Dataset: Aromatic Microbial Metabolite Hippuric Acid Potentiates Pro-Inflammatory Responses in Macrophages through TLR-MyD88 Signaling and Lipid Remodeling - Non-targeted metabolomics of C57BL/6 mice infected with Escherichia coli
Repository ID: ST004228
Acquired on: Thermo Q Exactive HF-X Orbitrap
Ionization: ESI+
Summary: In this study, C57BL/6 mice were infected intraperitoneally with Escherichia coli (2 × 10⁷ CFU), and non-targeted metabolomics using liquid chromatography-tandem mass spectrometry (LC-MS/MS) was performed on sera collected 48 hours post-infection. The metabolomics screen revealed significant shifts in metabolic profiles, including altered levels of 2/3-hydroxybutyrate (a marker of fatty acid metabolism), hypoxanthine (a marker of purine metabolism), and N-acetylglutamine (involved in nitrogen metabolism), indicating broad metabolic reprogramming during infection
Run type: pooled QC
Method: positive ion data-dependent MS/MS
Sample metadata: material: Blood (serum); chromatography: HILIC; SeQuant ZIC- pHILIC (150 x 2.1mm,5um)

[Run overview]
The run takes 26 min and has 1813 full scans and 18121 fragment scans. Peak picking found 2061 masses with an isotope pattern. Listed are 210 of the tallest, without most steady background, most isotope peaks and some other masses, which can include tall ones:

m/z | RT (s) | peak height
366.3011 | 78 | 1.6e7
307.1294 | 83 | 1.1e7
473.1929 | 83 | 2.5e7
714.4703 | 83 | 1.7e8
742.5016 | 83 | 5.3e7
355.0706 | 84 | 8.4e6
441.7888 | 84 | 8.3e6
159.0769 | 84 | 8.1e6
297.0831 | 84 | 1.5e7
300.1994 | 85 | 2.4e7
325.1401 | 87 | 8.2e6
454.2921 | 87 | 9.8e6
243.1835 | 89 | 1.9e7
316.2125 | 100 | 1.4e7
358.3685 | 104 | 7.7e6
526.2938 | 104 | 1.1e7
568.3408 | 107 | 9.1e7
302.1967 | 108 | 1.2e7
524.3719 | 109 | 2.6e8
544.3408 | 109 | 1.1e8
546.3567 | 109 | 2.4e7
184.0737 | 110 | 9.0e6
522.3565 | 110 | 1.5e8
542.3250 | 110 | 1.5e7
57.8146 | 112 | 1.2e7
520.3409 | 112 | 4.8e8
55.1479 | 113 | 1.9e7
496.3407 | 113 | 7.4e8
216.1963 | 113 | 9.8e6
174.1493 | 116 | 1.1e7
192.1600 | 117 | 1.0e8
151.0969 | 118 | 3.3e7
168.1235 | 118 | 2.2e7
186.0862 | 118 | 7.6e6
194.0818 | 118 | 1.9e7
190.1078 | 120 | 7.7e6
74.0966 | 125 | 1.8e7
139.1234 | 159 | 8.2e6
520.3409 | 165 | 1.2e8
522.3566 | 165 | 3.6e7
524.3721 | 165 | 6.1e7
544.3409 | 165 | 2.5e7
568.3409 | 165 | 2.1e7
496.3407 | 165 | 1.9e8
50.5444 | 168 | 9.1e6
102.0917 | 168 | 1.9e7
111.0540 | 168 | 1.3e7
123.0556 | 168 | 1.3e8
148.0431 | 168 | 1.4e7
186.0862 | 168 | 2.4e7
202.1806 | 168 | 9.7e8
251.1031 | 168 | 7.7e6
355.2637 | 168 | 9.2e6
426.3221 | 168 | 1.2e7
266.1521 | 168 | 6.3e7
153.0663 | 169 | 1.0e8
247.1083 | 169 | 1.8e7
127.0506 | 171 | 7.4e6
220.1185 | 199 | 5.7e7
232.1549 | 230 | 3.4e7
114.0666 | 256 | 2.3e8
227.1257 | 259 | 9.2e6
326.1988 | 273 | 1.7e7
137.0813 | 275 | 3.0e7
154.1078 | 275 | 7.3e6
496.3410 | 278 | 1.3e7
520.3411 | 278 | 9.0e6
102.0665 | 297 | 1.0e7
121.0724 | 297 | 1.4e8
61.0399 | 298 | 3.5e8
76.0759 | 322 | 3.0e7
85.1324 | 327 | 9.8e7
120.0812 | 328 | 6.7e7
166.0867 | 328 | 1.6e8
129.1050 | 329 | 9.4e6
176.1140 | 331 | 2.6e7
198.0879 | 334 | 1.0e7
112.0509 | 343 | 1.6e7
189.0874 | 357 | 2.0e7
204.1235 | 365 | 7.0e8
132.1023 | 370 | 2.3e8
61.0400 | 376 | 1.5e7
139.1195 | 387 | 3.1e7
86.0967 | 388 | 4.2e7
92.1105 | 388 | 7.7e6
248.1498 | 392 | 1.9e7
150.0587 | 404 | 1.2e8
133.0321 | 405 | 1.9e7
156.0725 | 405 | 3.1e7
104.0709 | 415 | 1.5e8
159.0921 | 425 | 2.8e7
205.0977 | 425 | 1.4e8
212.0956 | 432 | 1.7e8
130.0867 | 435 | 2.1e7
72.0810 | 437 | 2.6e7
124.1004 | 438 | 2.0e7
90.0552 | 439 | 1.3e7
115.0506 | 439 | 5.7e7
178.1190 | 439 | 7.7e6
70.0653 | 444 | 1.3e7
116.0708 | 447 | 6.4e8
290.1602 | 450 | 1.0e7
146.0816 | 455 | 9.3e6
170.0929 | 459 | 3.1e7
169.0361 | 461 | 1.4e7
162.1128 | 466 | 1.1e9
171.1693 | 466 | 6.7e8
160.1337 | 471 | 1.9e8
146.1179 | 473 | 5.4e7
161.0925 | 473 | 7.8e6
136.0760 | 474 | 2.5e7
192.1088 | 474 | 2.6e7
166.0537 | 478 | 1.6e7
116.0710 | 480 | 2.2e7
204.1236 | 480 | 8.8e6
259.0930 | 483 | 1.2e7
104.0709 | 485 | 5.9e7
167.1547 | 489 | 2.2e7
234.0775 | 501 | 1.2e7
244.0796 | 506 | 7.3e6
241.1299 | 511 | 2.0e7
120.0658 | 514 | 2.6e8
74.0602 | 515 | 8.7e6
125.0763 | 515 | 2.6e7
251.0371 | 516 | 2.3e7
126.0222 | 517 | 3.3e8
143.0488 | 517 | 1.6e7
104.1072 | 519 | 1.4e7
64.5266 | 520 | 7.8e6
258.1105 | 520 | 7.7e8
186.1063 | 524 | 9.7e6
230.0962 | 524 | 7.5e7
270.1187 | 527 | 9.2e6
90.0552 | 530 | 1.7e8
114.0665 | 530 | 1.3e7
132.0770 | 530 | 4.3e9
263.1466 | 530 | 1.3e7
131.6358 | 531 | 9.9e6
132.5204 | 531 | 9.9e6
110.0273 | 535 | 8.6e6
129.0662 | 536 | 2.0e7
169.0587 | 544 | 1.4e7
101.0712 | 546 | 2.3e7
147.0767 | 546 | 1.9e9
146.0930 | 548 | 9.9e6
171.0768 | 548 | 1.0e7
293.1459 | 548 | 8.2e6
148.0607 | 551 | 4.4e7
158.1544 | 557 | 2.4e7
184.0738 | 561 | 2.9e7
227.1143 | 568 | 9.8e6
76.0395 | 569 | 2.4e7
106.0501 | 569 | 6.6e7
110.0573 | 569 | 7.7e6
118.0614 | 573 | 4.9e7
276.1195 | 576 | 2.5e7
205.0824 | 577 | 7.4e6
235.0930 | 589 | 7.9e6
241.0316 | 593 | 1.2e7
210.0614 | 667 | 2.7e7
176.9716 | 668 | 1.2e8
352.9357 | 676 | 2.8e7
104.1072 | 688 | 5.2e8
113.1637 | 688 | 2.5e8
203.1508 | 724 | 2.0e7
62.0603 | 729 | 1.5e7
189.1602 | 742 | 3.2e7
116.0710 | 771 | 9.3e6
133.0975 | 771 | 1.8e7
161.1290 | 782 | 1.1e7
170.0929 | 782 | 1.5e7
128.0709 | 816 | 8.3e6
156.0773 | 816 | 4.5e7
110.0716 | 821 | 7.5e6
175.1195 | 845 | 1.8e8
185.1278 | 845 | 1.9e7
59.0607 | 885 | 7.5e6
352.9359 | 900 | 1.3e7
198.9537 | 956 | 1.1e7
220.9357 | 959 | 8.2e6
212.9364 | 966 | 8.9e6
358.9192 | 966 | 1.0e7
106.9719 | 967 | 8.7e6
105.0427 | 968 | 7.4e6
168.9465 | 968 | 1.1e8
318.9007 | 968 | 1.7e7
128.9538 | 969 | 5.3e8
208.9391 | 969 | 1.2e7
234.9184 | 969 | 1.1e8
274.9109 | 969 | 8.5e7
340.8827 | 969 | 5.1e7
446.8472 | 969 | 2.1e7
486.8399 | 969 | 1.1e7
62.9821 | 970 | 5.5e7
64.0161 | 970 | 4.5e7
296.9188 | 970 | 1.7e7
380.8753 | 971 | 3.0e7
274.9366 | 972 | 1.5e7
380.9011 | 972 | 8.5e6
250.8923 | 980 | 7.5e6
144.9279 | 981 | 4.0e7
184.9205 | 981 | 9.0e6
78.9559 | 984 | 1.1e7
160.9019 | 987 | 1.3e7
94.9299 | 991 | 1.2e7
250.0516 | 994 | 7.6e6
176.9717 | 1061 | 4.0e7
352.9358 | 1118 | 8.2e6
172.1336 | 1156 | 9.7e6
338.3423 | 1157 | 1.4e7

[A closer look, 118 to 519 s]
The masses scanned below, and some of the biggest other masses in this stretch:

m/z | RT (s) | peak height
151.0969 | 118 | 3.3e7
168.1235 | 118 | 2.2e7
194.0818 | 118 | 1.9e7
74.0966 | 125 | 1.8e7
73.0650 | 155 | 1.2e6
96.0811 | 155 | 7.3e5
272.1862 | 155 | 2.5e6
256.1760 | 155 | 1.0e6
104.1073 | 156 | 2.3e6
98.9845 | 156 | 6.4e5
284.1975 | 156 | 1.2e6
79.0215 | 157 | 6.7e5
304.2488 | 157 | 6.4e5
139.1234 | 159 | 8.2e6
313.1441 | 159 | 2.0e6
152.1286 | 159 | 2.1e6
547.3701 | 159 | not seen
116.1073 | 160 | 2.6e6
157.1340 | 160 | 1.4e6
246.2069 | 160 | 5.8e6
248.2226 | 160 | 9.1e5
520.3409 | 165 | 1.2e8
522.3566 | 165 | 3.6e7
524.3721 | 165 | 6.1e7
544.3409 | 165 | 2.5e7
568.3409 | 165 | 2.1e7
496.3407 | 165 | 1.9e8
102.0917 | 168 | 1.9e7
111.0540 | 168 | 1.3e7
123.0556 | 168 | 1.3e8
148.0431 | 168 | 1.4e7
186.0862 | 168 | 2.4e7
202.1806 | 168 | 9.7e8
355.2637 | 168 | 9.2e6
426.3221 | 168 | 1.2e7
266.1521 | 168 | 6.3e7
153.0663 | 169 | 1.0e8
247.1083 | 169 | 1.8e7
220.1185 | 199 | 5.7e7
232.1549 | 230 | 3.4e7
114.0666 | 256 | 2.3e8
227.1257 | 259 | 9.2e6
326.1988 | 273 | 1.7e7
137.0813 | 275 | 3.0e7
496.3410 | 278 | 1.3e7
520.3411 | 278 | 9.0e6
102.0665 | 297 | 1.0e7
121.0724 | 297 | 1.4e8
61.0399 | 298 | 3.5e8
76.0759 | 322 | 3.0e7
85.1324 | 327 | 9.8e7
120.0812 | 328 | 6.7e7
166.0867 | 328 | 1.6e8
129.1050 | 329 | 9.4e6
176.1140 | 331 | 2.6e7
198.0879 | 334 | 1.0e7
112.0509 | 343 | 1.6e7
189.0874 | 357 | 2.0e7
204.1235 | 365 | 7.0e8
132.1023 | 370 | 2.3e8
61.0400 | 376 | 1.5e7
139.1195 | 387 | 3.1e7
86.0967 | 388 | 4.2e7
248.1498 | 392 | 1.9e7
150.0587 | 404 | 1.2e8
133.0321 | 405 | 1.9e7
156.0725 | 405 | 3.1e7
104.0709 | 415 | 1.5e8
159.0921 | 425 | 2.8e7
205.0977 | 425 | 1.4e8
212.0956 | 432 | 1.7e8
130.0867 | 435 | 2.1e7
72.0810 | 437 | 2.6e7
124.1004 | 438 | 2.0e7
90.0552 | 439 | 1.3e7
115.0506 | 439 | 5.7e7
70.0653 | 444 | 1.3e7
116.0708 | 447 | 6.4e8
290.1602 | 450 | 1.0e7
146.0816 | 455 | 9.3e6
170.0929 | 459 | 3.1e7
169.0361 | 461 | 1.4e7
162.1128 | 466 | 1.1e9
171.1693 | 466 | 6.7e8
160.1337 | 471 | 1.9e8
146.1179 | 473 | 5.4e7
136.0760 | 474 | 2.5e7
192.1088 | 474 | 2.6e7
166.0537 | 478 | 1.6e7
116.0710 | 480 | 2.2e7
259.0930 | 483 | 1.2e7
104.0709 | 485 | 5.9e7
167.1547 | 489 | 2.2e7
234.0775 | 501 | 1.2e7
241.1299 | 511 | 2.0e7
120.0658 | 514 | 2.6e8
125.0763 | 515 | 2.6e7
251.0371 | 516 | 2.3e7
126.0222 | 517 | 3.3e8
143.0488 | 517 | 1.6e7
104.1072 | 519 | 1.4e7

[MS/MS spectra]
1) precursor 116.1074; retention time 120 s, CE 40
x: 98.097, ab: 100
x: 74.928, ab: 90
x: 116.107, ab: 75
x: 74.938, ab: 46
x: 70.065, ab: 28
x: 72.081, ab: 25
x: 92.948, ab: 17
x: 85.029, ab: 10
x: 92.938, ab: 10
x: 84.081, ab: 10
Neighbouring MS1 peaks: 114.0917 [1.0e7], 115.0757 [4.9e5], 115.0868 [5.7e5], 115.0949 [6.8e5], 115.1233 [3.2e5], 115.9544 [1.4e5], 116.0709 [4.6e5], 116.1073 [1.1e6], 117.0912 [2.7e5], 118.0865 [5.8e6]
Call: Ion formula C6H14NO+; adduct and structure open. May be an in-source fragment.

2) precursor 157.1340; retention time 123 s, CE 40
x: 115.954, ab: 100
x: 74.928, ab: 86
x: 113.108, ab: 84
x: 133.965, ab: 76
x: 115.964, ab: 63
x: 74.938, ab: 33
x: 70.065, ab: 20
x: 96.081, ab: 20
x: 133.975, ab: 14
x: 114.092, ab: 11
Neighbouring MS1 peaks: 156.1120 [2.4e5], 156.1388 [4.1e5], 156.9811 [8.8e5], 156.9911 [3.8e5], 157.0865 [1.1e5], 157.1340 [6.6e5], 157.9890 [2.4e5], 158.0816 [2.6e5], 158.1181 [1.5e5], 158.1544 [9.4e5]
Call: Ion formula C8H17N2O+; adduct and structure open. This ion alone may not settle the call. Some main peaks are unassigned, so the spectrum may be mixed. The spectrum may be mixed.

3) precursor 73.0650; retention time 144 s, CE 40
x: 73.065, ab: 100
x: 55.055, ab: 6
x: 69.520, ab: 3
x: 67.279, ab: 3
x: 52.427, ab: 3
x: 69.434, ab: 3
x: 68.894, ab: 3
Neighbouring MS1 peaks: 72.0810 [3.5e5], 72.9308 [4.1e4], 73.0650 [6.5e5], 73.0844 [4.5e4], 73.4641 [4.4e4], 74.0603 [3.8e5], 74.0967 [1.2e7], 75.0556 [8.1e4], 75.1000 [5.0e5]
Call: Ion formula C4H9O+; adduct and structure open. May be an in-source fragment.

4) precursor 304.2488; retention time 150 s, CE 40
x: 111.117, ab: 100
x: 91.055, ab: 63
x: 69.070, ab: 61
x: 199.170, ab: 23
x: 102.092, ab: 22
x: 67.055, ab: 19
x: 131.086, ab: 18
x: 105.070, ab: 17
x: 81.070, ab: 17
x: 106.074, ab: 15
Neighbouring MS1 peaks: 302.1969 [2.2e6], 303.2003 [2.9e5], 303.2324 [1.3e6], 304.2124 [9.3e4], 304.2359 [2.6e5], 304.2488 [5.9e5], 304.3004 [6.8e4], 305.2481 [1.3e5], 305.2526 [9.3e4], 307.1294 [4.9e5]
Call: Best ion formula, uncertain: C16H34NO4+. This spectrum alone may not be enough to confirm it. Confidence 0.65.
Fragment ions: 67.055 = C5H7+; 69.070 = C5H9+; 81.070 = C6H9+; 91.055 = C7H7+; 105.070 = C8H9+; 111.117 = C8H15+; 131.086 = C10H11+; 199.170 = C12H23O2+

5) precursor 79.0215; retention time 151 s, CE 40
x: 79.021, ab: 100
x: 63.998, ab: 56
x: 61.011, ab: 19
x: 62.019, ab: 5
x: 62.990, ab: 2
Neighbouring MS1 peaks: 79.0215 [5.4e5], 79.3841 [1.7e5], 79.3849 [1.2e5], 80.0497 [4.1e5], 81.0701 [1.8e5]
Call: [M+H]+ of C2H6OS; probably Dimethyl sulfoxide, C[S+](C)[O-] or a near isomer. Confidence 0.87.
Fragment ions: 61.011 = C2H5S+ loss of H2O; 79.021 = C2H7OS+ precursor
Ranked candidates for C2H6OS [M+H]+: Dimethyl sulfoxide, C[S+](C)[O-], p=0.45; something else, p=0.55

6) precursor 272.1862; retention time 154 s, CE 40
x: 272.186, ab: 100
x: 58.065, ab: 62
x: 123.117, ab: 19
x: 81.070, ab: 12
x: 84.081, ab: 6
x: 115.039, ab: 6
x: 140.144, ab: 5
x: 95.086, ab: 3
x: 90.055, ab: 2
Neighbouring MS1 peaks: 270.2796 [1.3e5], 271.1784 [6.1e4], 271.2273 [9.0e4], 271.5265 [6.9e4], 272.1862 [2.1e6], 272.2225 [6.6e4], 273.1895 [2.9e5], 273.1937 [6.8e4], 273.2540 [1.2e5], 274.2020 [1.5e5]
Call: Ion formula C14H26NO4+; adduct and structure open. Confidence 1.00. Class: Fatty Acyls.
Fragment ions: 58.065 = C3H8N+; 81.070 = C6H9+; 84.081 = C5H10N+; 95.086 = C7H11+; 115.039 = C5H7O3+; 123.117 = C9H15+; 140.144 = C9H18N+; 272.186 = C14H26NO4+ precursor

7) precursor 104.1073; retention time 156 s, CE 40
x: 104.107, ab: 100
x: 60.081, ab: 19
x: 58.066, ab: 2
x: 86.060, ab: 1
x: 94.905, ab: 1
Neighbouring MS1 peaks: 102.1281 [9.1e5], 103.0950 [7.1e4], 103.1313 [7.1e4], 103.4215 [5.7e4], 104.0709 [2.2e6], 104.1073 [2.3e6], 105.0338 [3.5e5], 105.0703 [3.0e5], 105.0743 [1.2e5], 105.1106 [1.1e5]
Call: Ion formula C5H14NO+; adduct and structure open. Confidence 1.00. Class: Organonitrogen compounds. May be an in-source fragment.
Fragment ions: 58.066 = C3H8N+ loss of C2H6O; 60.081 = C3H10N+ loss of C2H4O; 104.107 = C5H14NO+ precursor

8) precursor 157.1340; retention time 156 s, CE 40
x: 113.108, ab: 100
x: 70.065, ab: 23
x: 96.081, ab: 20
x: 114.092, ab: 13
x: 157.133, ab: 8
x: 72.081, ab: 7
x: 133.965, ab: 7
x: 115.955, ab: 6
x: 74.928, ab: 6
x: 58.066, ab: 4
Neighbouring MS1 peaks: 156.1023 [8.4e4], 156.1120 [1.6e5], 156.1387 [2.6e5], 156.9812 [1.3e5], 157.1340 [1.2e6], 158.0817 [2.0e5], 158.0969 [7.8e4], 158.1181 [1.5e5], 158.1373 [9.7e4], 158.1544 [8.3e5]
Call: Ion formula C8H17N2O+; adduct and structure open. Confidence 0.95.
Fragment ions: 58.066 = C3H8N+ loss of C5H9NO; 70.065 = C4H8N+ loss of C4H9NO; 72.081 = C4H10N+ loss of C4H7NO; 96.081 = C6H10N+ loss of C2H7NO; 113.108 = C6H13N2+ loss of C2H4O; 114.092 = C6H12NO+ loss of C2H5N; 157.133 = C8H17N2O+ precursor

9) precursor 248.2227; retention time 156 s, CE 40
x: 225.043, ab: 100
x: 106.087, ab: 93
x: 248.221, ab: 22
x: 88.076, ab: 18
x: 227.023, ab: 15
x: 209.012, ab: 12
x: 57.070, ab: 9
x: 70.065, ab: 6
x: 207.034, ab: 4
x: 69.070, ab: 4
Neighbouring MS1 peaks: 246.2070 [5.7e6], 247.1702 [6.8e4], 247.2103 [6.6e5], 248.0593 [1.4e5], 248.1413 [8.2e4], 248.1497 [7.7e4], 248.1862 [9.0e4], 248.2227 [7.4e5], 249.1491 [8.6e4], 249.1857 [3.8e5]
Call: Small ions: 106.087 C4H12NO2+, 88.076 C4H10NO+, 57.070 C4H9+.

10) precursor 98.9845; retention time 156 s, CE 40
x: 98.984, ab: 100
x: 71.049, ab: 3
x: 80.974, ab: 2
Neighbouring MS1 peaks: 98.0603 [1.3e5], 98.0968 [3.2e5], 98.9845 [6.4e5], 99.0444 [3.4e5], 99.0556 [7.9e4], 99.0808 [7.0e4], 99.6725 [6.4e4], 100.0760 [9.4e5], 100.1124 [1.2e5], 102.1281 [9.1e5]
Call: Ion formula H4O4P+; adduct and structure open. May be an in-source fragment.

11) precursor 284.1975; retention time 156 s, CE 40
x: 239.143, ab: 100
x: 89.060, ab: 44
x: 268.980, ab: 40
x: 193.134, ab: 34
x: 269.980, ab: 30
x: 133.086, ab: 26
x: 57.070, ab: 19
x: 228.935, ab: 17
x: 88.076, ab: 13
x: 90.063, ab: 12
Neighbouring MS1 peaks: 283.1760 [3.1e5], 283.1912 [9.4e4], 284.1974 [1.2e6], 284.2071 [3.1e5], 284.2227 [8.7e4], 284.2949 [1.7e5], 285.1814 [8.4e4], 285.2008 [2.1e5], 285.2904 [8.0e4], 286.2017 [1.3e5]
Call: Best ion formula, uncertain: C14H26N3O3+.

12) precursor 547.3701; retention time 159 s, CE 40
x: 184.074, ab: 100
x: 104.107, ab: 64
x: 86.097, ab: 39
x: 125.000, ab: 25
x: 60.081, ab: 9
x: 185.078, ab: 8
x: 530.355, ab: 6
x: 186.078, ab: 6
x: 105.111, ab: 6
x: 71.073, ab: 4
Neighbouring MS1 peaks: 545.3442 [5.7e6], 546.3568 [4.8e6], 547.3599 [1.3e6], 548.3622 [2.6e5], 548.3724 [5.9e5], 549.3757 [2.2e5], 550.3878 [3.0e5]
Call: Small ions: 104.107 C5H14NO+, 86.097 C5H12N+, 60.081 C3H10N+. Possible markers: 104.107 (choline).

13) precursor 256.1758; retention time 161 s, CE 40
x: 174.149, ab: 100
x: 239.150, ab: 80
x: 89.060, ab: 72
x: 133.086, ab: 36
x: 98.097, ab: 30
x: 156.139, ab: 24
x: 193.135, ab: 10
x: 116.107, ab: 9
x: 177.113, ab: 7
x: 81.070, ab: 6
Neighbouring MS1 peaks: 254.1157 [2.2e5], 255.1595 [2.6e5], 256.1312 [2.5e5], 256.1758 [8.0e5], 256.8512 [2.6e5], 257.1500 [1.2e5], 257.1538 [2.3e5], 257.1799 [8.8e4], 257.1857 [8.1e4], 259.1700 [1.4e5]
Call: Ion formula C10H26NO6+; adduct and structure open. Confidence 1.00. Class: Organooxygen compounds.
Fragment ions: 81.070 = C6H9+; 89.060 = C4H9O2+; 133.086 = C6H13O3+; 156.139 = C9H18NO+; 174.149 = C9H20NO2+; 177.113 = C8H17O4+; 239.150 = C10H23O6+ loss of NH3

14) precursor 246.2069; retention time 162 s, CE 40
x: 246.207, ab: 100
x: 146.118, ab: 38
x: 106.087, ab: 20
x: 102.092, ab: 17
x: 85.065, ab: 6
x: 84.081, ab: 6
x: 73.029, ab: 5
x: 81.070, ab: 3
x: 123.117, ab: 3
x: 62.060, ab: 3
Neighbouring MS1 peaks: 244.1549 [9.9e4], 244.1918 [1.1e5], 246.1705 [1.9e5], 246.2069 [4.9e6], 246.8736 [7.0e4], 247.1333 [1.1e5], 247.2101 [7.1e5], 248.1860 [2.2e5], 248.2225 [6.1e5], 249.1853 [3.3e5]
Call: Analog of 4-Hydroxy-1-(2-hydroxyethyl)-2,2,6,6-tetramethylpiperidine (CC1(C)CC(O)CC(C)(C)N1CCO); mass difference +44.0262, +C2H4O. (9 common, 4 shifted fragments) So [M+H]+ of C13H27NO3. The scaffold is a hypothesis.
Fragment ions: 62.060 = C2H8NO+; 81.070 = C6H9+; 84.081 = C5H10N+; 85.065 = C5H9O+; 102.092 = C5H12NO+; 106.087 = C4H12NO2+; 123.117 = C9H15+; 146.118 = C7H16NO2+; 246.207 = C13H28NO3+ precursor

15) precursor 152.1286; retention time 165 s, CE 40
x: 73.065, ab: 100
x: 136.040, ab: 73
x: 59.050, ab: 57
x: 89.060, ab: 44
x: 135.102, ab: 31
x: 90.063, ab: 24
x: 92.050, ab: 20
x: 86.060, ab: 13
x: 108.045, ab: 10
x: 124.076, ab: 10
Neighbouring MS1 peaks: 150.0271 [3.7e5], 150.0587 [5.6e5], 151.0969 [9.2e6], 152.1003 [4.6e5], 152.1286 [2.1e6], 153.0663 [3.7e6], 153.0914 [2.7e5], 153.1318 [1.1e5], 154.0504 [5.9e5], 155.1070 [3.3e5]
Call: Likely 2-(2-Ethoxyethoxy)ethanol, CCOCCOCCO (C6H14O3, [M+NH4]+). Confidence 0.75. Class: Organooxygen compounds.
Fragment ions: 59.050 = C3H7O+; 73.065 = C4H9O+; 89.060 = C4H9O2+; 135.102 = C6H15O3+ loss of NH3
Ranked candidates for C6H14O3 [M+NH4]+: 2-(2-Ethoxyethoxy)ethanol, CCOCCOCCO, p=0.75; something else, p=0.25

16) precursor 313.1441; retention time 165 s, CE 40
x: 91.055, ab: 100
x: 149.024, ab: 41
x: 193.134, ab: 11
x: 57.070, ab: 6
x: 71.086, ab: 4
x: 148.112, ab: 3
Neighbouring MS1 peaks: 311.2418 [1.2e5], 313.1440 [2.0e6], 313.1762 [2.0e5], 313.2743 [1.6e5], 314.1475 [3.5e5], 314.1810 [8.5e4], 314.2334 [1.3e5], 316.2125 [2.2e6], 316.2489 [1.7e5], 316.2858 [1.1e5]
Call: [M+H]+ of C19H20O4; probably Benzyl butyl phthalate, CCCCOC(=O)c1ccccc1C(=O)OCc1ccccc1 or a near isomer. Confidence 0.84. Class: Benzene and substituted derivatives.
Fragment ions: 57.070 = C4H9+; 71.086 = C5H11+; 91.055 = C7H7+; 149.024 = C8H5O3+

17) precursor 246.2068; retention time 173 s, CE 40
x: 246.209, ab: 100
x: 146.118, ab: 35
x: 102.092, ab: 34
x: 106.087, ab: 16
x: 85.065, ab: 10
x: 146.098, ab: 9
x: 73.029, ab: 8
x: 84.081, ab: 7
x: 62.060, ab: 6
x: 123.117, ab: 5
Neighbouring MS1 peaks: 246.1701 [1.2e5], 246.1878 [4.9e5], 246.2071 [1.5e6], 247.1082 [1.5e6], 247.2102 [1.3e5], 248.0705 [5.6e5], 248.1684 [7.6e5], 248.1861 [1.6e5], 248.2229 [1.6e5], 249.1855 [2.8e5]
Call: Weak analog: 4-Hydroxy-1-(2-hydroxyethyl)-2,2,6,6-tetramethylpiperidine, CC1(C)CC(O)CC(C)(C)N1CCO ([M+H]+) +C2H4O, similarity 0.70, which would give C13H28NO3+. Ranked ion formulas (unconfirmed): C13H28NO3+ 0.79. If right, neutral C13H27NO3, [M+H]+. If C13H28NO3+: fragments: 146.118 C7H16NO2+, 123.117 C9H15+, 106.087 C4H12NO2+, 102.092 C5H12NO+, 85.065 C5H9O+, 84.081 C5H10N+, 73.029 C3H5O2+, 62.060 C2H8NO+.

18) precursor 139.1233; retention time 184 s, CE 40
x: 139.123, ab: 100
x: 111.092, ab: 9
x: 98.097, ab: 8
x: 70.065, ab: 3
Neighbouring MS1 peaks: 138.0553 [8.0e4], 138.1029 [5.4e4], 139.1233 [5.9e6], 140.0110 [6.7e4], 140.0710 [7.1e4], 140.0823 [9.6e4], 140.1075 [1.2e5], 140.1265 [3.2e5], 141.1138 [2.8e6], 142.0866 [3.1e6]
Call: Ion formula C8H15N2+; adduct and structure open. Confidence 1.00.
Fragment ions: 70.065 = C4H8N+ loss of C4H7N; 98.097 = C6H12N+ loss of C2H3N; 111.092 = C6H11N2+ loss of C2H4; 139.123 = C8H15N2+ precursor

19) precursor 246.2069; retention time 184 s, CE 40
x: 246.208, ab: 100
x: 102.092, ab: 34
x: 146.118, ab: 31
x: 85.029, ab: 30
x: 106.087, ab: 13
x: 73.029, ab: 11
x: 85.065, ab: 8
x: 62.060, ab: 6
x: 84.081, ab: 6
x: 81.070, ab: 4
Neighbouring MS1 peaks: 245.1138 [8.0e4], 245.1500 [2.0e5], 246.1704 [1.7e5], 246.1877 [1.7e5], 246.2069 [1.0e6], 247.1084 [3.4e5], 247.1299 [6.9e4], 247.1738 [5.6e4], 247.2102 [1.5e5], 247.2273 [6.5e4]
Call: Ion formula C13H28NO3+; adduct and structure open. Confidence 0.98.
Fragment ions: 62.060 = C2H8NO+; 73.029 = C3H5O2+; 81.070 = C6H9+; 84.081 = C5H10N+; 85.029 = C4H5O2+; 85.065 = C5H9O+; 102.092 = C5H12NO+; 106.087 = C4H12NO2+; 146.118 = C7H16NO2+; 246.208 = C13H28NO3+ precursor

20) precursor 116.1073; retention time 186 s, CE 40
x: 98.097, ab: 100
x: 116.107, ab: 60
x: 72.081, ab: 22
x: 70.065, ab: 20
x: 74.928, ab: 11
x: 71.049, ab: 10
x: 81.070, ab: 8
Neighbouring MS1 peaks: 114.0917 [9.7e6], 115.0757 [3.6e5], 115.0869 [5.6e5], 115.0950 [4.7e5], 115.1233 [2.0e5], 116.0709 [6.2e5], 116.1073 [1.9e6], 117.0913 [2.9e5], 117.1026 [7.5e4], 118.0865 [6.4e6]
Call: Ion formula C6H14NO+; adduct and structure open. May be an in-source fragment. Confidence 1.00.
Fragment ions: 70.065 = C4H8N+ loss of C2H6O; 71.049 = C4H7O+ loss of C2H7N; 72.081 = C4H10N+ loss of C2H4O; 81.070 = C6H9+ loss of H2O + NH3; 98.097 = C6H12N+ loss of H2O; 116.107 = C6H14NO+ precursor

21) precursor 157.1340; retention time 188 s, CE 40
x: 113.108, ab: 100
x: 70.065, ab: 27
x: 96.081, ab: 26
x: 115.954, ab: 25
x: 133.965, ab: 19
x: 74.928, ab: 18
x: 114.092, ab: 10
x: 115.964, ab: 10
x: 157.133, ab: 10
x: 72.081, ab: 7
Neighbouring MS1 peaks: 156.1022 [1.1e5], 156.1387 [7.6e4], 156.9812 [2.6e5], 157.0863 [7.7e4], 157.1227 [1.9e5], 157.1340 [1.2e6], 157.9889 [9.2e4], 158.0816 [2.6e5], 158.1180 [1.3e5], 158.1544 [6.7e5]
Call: Ion formula C8H17N2O+; adduct and structure open. Confidence 0.95.
Fragment ions: 70.065 = C4H8N+ loss of C4H9NO; 72.081 = C4H10N+ loss of C4H7NO; 96.081 = C6H10N+ loss of C2H7NO; 113.108 = C6H13N2+ loss of C2H4O; 114.092 = C6H12NO+ loss of C2H5N; 157.133 = C8H17N2O+ precursor

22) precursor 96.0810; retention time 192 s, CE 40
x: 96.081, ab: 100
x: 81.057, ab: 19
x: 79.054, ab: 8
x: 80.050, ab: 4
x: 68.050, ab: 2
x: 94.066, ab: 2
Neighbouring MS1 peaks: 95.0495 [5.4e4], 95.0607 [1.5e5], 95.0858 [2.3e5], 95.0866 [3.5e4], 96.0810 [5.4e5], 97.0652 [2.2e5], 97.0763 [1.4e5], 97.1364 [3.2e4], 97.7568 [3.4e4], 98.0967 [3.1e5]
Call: Ion formula C6H10N+; adduct and structure open. Confidence 1.00.
Fragment ions: 68.050 = C4H6N+ loss of C2H4; 79.054 = C6H7+ loss of NH3; 80.050 = C5H6N+ loss of CH4; 96.081 = C6H10N+ precursor

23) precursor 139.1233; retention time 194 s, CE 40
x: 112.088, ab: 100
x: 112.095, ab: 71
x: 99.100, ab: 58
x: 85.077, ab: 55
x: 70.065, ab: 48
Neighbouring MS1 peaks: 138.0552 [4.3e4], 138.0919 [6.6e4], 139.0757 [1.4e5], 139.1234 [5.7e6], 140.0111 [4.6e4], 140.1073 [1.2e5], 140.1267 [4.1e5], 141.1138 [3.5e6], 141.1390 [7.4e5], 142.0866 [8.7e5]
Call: Best ion formula, uncertain: C8H15N2+. Some main peaks are unassigned, so the spectrum may be mixed.

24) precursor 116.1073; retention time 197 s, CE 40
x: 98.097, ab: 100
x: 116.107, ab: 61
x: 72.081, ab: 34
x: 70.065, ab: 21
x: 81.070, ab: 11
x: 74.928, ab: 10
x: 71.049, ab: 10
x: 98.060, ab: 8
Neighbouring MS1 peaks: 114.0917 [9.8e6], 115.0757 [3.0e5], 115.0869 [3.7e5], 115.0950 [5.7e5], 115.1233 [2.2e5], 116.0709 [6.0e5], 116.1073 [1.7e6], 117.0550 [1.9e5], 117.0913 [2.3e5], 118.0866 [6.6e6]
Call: Ion formula C6H14NO+; adduct and structure open. Confidence 1.00.
Fragment ions: 70.065 = C4H8N+ loss of C2H6O; 71.049 = C4H7O+ loss of C2H7N; 72.081 = C4H10N+ loss of C2H4O; 81.070 = C6H9+ loss of H2O + NH3; 98.097 = C6H12N+ loss of H2O; 116.107 = C6H14NO+ precursor

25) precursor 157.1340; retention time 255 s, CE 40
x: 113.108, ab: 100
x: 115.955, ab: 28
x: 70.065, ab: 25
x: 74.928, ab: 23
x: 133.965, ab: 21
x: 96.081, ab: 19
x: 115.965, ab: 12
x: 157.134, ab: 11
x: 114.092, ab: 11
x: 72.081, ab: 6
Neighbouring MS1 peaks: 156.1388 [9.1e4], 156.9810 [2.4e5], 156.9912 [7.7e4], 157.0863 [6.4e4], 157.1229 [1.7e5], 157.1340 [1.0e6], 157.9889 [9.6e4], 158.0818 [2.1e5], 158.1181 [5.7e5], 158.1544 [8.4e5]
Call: Ion formula C8H17N2O+; adduct and structure open. Confidence 0.95.
Fragment ions: 70.065 = C4H8N+ loss of C4H9NO; 72.081 = C4H10N+ loss of C4H7NO; 96.081 = C6H10N+ loss of C2H7NO; 113.108 = C6H13N2+ loss of C2H4O; 114.092 = C6H12NO+ loss of C2H5N; 157.134 = C8H17N2O+ precursor

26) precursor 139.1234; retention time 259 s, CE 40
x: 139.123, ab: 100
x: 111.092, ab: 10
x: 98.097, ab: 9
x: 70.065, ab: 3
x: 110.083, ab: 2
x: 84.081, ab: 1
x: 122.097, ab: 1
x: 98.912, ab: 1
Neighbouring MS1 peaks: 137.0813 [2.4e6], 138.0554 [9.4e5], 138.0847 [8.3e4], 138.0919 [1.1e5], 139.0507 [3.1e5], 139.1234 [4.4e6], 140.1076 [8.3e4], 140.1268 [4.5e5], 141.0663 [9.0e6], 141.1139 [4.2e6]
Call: Ion formula C8H15N2+; adduct and structure open. Confidence 1.00.
Fragment ions: 70.065 = C4H8N+ loss of C4H7N; 84.081 = C5H10N+ loss of C3H5N; 98.097 = C6H12N+ loss of C2H3N; 111.092 = C6H11N2+ loss of C2H4; 122.097 = C8H12N+ loss of NH3; 139.123 = C8H15N2+ precursor

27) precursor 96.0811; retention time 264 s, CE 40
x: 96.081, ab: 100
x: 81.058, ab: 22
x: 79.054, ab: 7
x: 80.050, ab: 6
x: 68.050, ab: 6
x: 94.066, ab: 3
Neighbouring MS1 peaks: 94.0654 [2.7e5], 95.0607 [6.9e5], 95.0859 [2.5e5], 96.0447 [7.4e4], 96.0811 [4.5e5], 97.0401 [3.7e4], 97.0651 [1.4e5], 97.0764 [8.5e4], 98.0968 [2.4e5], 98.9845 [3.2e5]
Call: Ion formula C6H10N+; adduct and structure open. Confidence 1.00.
Fragment ions: 68.050 = C4H6N+ loss of C2H4; 79.054 = C6H7+ loss of NH3; 80.050 = C5H6N+ loss of CH4; 96.081 = C6H10N+ precursor

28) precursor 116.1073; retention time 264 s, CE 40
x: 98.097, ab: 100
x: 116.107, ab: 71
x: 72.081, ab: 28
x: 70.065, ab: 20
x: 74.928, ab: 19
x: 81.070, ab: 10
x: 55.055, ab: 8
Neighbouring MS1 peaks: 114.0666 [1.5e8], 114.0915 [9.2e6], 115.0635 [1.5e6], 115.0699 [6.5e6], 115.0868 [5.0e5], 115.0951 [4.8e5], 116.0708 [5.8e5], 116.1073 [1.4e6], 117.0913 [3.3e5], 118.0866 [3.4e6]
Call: Ion formula C6H14NO+; adduct and structure open. Confidence 1.00.
Fragment ions: 55.055 = C4H7+ loss of C2H7NO; 70.065 = C4H8N+ loss of C2H6O; 72.081 = C4H10N+ loss of C2H4O; 81.070 = C6H9+ loss of H2O + NH3; 98.097 = C6H12N+ loss of H2O; 116.107 = C6H14NO+ precursor

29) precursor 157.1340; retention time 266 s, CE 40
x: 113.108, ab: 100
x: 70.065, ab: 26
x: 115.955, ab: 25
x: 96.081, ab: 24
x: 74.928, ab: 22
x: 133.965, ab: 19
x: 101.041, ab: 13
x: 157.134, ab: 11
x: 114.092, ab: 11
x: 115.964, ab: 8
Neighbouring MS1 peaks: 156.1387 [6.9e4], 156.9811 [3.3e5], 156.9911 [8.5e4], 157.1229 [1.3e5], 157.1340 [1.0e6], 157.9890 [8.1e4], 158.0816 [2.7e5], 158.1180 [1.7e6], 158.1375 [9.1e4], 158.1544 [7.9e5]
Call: Ion formula C8H17N2O+; adduct and structure open. Confidence 0.95.
Fragment ions: 70.065 = C4H8N+ loss of C4H9NO; 96.081 = C6H10N+ loss of C2H7NO; 113.108 = C6H13N2+ loss of C2H4O; 114.092 = C6H12NO+ loss of C2H5N; 157.134 = C8H17N2O+ precursor

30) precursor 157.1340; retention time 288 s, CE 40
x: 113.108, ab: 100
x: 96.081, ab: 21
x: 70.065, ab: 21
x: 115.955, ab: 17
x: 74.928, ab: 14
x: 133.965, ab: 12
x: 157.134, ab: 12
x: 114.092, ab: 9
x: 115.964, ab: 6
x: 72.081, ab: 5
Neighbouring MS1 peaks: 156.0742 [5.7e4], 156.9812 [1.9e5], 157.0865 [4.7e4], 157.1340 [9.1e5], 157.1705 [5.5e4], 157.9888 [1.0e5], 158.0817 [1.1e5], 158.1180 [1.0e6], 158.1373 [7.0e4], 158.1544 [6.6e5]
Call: Ion formula C8H17N2O+; adduct and structure open. Confidence 0.95.
Fragment ions: 70.065 = C4H8N+ loss of C4H9NO; 72.081 = C4H10N+ loss of C4H7NO; 96.081 = C6H10N+ loss of C2H7NO; 113.108 = C6H13N2+ loss of C2H4O; 114.092 = C6H12NO+ loss of C2H5N; 157.134 = C8H17N2O+ precursor

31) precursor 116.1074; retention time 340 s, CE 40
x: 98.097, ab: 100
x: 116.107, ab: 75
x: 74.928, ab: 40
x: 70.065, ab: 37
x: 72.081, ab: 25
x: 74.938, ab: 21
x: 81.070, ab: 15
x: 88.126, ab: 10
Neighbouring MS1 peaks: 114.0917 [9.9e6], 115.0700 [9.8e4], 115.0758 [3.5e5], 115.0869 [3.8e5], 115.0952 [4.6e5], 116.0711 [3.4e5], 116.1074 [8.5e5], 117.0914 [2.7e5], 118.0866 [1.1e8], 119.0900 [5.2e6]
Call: Ion formula C6H14NO+; adduct and structure open. Confidence 1.00.
Fragment ions: 70.065 = C4H8N+ loss of C2H6O; 72.081 = C4H10N+ loss of C2H4O; 81.070 = C6H9+ loss of H2O + NH3; 98.097 = C6H12N+ loss of H2O; 116.107 = C6H14NO+ precursor

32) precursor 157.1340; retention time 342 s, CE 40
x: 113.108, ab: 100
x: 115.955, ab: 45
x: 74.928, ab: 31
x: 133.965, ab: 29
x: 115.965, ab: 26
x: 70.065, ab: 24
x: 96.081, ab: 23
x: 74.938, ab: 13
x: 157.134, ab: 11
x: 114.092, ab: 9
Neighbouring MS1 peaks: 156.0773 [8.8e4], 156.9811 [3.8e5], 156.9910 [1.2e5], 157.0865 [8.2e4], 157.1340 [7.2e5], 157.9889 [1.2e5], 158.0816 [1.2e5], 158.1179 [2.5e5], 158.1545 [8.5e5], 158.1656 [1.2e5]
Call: Ion formula C8H17N2O+; adduct and structure open. Confidence 0.95.
Fragment ions: 70.065 = C4H8N+ loss of C4H9NO; 96.081 = C6H10N+ loss of C2H7NO; 113.108 = C6H13N2+ loss of C2H4O; 114.092 = C6H12NO+ loss of C2H5N; 157.134 = C8H17N2O+ precursor

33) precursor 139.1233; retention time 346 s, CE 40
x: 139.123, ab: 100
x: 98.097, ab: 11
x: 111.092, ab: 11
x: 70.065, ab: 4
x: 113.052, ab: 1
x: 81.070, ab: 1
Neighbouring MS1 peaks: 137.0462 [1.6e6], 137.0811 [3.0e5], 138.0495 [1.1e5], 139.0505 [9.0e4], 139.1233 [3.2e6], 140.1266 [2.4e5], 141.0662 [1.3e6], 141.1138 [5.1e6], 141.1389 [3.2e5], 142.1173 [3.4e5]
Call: Ion formula C8H15N2+; adduct and structure open. Confidence 1.00.
Fragment ions: 70.065 = C4H8N+ loss of C4H7N; 81.070 = C6H9+ loss of C2H6N2; 98.097 = C6H12N+ loss of C2H3N; 111.092 = C6H11N2+ loss of C2H4; 139.123 = C8H15N2+ precursor

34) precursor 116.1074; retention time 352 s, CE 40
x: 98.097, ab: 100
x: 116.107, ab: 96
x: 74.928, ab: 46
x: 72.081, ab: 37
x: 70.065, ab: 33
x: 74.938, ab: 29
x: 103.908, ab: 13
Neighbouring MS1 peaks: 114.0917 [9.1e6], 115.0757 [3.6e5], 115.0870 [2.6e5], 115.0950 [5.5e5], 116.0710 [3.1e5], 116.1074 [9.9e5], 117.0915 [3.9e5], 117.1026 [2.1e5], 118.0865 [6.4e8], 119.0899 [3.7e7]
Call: Precursor loses H2O to 98.097, C2H6O to 70.065. Small ions: 98.097 C6H12N+, 72.081 C4H10N+, 70.065 C4H8N+. Possible markers: 70.065 (proline immonium).

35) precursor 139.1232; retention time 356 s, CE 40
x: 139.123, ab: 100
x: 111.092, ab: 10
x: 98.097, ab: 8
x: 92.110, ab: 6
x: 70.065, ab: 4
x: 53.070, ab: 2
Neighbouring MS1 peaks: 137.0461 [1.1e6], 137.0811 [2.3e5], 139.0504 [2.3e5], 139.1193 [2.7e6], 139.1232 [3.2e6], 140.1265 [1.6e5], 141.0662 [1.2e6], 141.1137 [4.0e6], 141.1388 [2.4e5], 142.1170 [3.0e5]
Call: Ion formula C8H15N2+; adduct and structure open. Confidence 0.99.
Fragment ions: 70.065 = C4H8N+ loss of C4H7N; 98.097 = C6H12N+ loss of C2H3N; 111.092 = C6H11N2+ loss of C2H4; 139.123 = C8H15N2+ precursor

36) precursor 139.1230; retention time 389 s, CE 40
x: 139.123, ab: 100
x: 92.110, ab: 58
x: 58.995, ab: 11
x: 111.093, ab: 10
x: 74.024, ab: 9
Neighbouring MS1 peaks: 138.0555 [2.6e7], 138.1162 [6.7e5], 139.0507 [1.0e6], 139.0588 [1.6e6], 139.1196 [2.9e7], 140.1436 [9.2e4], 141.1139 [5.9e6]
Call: Ion formula C8H15N2+; adduct and structure open. This scan alone may not settle the call. The spectrum may be mixed.

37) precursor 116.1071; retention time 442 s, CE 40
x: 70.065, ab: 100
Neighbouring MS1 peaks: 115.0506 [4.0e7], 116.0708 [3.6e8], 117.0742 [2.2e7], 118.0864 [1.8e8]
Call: Ion formula C6H14NO+; adduct and structure open. Confidence 0.98.
Fragment ions: 70.065 = C4H8N+ loss of C2H6O

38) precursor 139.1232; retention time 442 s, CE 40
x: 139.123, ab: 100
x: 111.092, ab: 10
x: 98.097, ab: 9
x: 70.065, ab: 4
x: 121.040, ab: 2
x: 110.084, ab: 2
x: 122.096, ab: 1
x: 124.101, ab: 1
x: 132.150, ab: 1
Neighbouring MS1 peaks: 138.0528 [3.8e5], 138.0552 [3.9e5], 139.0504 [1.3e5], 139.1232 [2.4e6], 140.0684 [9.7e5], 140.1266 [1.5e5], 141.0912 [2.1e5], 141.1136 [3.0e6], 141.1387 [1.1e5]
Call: Ion formula C8H15N2+; adduct and structure open. Confidence 1.00.
Fragment ions: 70.065 = C4H8N+ loss of C4H7N; 98.097 = C6H12N+ loss of C2H3N; 111.092 = C6H11N2+ loss of C2H4; 122.096 = C8H12N+ loss of NH3; 139.123 = C8H15N2+ precursor

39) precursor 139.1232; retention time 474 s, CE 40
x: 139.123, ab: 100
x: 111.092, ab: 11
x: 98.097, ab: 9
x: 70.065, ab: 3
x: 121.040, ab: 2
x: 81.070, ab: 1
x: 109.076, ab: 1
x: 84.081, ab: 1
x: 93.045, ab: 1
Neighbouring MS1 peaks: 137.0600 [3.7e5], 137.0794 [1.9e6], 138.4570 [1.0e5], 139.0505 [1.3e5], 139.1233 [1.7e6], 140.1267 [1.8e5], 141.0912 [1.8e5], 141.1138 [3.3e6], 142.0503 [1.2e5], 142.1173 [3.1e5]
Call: Ion formula C8H15N2+; adduct and structure open. Confidence 1.00.
Fragment ions: 70.065 = C4H8N+ loss of C4H7N; 81.070 = C6H9+ loss of C2H6N2; 84.081 = C5H10N+ loss of C3H5N; 98.097 = C6H12N+ loss of C2H3N; 109.076 = C6H9N2+ loss of C2H6; 111.092 = C6H11N2+ loss of C2H4; 139.123 = C8H15N2+ precursor

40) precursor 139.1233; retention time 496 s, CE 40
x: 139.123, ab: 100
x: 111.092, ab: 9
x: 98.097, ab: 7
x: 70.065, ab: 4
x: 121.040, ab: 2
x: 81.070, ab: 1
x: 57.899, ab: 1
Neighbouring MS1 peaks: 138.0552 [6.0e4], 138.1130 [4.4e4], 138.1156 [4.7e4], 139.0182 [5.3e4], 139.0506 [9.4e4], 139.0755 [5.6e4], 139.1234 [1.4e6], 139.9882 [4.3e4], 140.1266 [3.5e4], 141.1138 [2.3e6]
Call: Ion formula C8H15N2+; adduct and structure open. Confidence 1.00.
Fragment ions: 70.065 = C4H8N+ loss of C4H7N; 81.070 = C6H9+ loss of C2H6N2; 98.097 = C6H12N+ loss of C2H3N; 111.092 = C6H11N2+ loss of C2H4; 139.123 = C8H15N2+ precursor

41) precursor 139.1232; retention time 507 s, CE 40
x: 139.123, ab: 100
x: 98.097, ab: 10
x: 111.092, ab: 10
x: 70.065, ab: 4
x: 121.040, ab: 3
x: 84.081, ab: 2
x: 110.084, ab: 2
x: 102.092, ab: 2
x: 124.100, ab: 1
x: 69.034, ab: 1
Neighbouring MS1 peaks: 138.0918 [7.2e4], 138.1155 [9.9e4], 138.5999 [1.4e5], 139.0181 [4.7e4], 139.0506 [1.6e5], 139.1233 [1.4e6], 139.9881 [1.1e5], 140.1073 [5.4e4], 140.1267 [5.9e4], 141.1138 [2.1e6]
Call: Ion formula C8H15N2+; adduct and structure open. Confidence 1.00.
Fragment ions: 70.065 = C4H8N+ loss of C4H7N; 84.081 = C5H10N+ loss of C3H5N; 98.097 = C6H12N+ loss of C2H3N; 111.092 = C6H11N2+ loss of C2H4; 139.123 = C8H15N2+ precursor

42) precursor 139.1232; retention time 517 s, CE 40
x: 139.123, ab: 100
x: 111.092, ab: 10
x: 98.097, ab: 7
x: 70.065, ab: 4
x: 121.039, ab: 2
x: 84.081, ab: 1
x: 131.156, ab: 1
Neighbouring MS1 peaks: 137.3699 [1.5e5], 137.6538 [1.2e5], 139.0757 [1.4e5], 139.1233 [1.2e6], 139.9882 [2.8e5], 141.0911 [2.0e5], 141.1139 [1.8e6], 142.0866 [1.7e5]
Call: Ion formula C8H15N2+; adduct and structure open. Confidence 1.00.
Fragment ions: 70.065 = C4H8N+ loss of C4H7N; 84.081 = C5H10N+ loss of C3H5N; 98.097 = C6H12N+ loss of C2H3N; 111.092 = C6H11N2+ loss of C2H4; 139.123 = C8H15N2+ precursor

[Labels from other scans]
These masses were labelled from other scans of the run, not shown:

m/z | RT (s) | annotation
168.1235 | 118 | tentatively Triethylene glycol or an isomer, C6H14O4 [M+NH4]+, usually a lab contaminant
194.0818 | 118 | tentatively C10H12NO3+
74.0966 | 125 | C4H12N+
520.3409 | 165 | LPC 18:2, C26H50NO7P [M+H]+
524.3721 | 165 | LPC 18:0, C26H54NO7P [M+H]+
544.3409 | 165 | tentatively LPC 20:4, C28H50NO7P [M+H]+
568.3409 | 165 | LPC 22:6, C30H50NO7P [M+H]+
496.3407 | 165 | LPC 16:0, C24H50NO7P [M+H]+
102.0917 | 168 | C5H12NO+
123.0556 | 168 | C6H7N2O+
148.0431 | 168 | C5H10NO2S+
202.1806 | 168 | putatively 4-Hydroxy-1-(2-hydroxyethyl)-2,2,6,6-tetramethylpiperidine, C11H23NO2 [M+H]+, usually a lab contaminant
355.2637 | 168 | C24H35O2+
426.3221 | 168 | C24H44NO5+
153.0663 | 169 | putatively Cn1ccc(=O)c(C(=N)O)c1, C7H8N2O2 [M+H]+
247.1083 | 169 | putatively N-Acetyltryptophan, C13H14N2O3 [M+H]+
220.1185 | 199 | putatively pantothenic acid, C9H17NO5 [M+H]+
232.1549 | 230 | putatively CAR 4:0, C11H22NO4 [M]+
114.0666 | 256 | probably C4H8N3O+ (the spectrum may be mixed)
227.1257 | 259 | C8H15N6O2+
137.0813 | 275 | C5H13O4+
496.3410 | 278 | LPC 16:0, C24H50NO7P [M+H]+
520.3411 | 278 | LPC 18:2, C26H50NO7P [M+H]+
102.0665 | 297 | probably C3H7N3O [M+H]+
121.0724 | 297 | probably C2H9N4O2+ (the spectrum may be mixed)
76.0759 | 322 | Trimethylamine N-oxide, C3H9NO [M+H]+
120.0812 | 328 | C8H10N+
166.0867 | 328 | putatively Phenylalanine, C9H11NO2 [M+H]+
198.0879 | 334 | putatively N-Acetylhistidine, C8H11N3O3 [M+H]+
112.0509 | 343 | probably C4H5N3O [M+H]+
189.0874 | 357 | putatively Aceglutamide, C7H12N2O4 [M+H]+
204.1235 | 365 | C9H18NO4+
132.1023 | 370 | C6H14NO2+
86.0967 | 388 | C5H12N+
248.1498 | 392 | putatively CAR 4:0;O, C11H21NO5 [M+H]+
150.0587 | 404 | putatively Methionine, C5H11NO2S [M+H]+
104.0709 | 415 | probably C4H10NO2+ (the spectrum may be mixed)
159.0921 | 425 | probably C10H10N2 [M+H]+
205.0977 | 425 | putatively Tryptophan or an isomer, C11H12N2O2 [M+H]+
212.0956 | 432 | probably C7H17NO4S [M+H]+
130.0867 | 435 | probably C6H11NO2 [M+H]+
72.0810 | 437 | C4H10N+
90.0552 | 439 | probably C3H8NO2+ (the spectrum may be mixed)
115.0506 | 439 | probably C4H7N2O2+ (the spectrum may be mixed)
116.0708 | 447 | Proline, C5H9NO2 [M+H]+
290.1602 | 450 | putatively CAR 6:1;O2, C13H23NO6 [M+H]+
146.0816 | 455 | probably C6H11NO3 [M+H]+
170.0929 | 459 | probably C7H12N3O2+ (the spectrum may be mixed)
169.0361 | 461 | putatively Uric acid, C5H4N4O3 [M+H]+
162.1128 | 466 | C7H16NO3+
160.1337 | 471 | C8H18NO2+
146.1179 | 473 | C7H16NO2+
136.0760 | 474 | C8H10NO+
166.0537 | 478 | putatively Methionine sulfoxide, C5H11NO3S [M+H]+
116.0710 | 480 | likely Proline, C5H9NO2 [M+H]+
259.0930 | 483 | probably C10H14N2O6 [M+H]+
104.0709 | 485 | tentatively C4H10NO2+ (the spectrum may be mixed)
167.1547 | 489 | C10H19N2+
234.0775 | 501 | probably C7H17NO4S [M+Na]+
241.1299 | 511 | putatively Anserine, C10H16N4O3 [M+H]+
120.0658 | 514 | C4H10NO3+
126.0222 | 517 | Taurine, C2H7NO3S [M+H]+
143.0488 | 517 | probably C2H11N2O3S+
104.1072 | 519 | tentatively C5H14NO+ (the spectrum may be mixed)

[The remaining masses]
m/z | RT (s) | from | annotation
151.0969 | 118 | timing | probably [M+H]+ of the molecule that gives 168.1235 (tentatively Triethylene glycol or an isomer), usually a lab contaminant
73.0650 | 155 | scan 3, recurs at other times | probably C4H9O+ (perhaps background, or a peak's tail)
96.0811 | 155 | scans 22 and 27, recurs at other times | C6H10N+ (perhaps background, or a peak's tail)
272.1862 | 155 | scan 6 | C14H26NO4+
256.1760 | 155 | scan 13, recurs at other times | C10H26NO6+ (perhaps background, or a peak's tail)
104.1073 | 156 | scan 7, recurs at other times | C5H14NO+ (perhaps background, or a peak's tail)
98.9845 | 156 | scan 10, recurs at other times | probably H4O4P+ (perhaps background, or a peak's tail)
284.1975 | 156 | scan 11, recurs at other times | tentatively C14H26N3O3+ (perhaps background, or a peak's tail)
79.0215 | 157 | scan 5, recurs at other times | likely Dimethyl sulfoxide or an isomer, C2H6OS [M+H]+, usually a lab contaminant (perhaps background, or a peak's tail)
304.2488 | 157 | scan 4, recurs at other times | tentatively C16H34NO4+ (perhaps background, or a peak's tail)
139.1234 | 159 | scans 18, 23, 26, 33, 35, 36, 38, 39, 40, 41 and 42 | C8H15N2+
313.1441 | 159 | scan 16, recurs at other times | likely Benzyl butyl phthalate or an isomer, C19H20O4 [M+H]+, usually a lab contaminant (perhaps background, or a peak's tail)
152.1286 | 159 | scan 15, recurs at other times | likely 2-(2-Ethoxyethoxy)ethanol, C6H14O3 [M+NH4]+, usually a lab contaminant (perhaps background, or a peak's tail)
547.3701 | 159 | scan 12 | no label
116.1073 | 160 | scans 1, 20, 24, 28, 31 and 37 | probably C6H14NO+
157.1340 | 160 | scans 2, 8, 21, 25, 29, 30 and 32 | probably C8H17N2O+ (the spectrum may be mixed)
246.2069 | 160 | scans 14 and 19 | probably C13H27NO3 [M+H]+
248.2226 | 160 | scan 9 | no label
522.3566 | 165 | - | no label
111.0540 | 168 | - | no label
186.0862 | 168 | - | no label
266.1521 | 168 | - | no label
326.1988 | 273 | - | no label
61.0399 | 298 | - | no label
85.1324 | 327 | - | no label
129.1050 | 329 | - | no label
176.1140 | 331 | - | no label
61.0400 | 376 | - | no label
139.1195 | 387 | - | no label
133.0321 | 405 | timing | probably [M+H-NH3]+ of the molecule that gives 150.0587 (putatively Methionine)
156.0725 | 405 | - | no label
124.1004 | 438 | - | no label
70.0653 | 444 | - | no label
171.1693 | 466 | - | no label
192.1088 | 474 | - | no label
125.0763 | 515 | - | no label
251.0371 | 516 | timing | probably [2M+H]+ of the molecule that gives 126.0222 (Taurine)

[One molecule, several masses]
- At 118 s, 2 masses probably come from one molecule, tentatively Triethylene glycol or an isomer (C6H14O4), usually a lab contaminant: 168.1235 [M+NH4]+ and 151.0969 [M+H]+.
- At 404 s, 2 masses probably come from one molecule, putatively Methionine (C5H11NO2S): 150.0587 [M+H]+ and 133.0321 [M+H-NH3]+.
- At 517 s, 2 masses probably come from one molecule, Taurine (C2H7NO3S): 126.0222 [M+H]+ and 251.0371 [2M+H]+.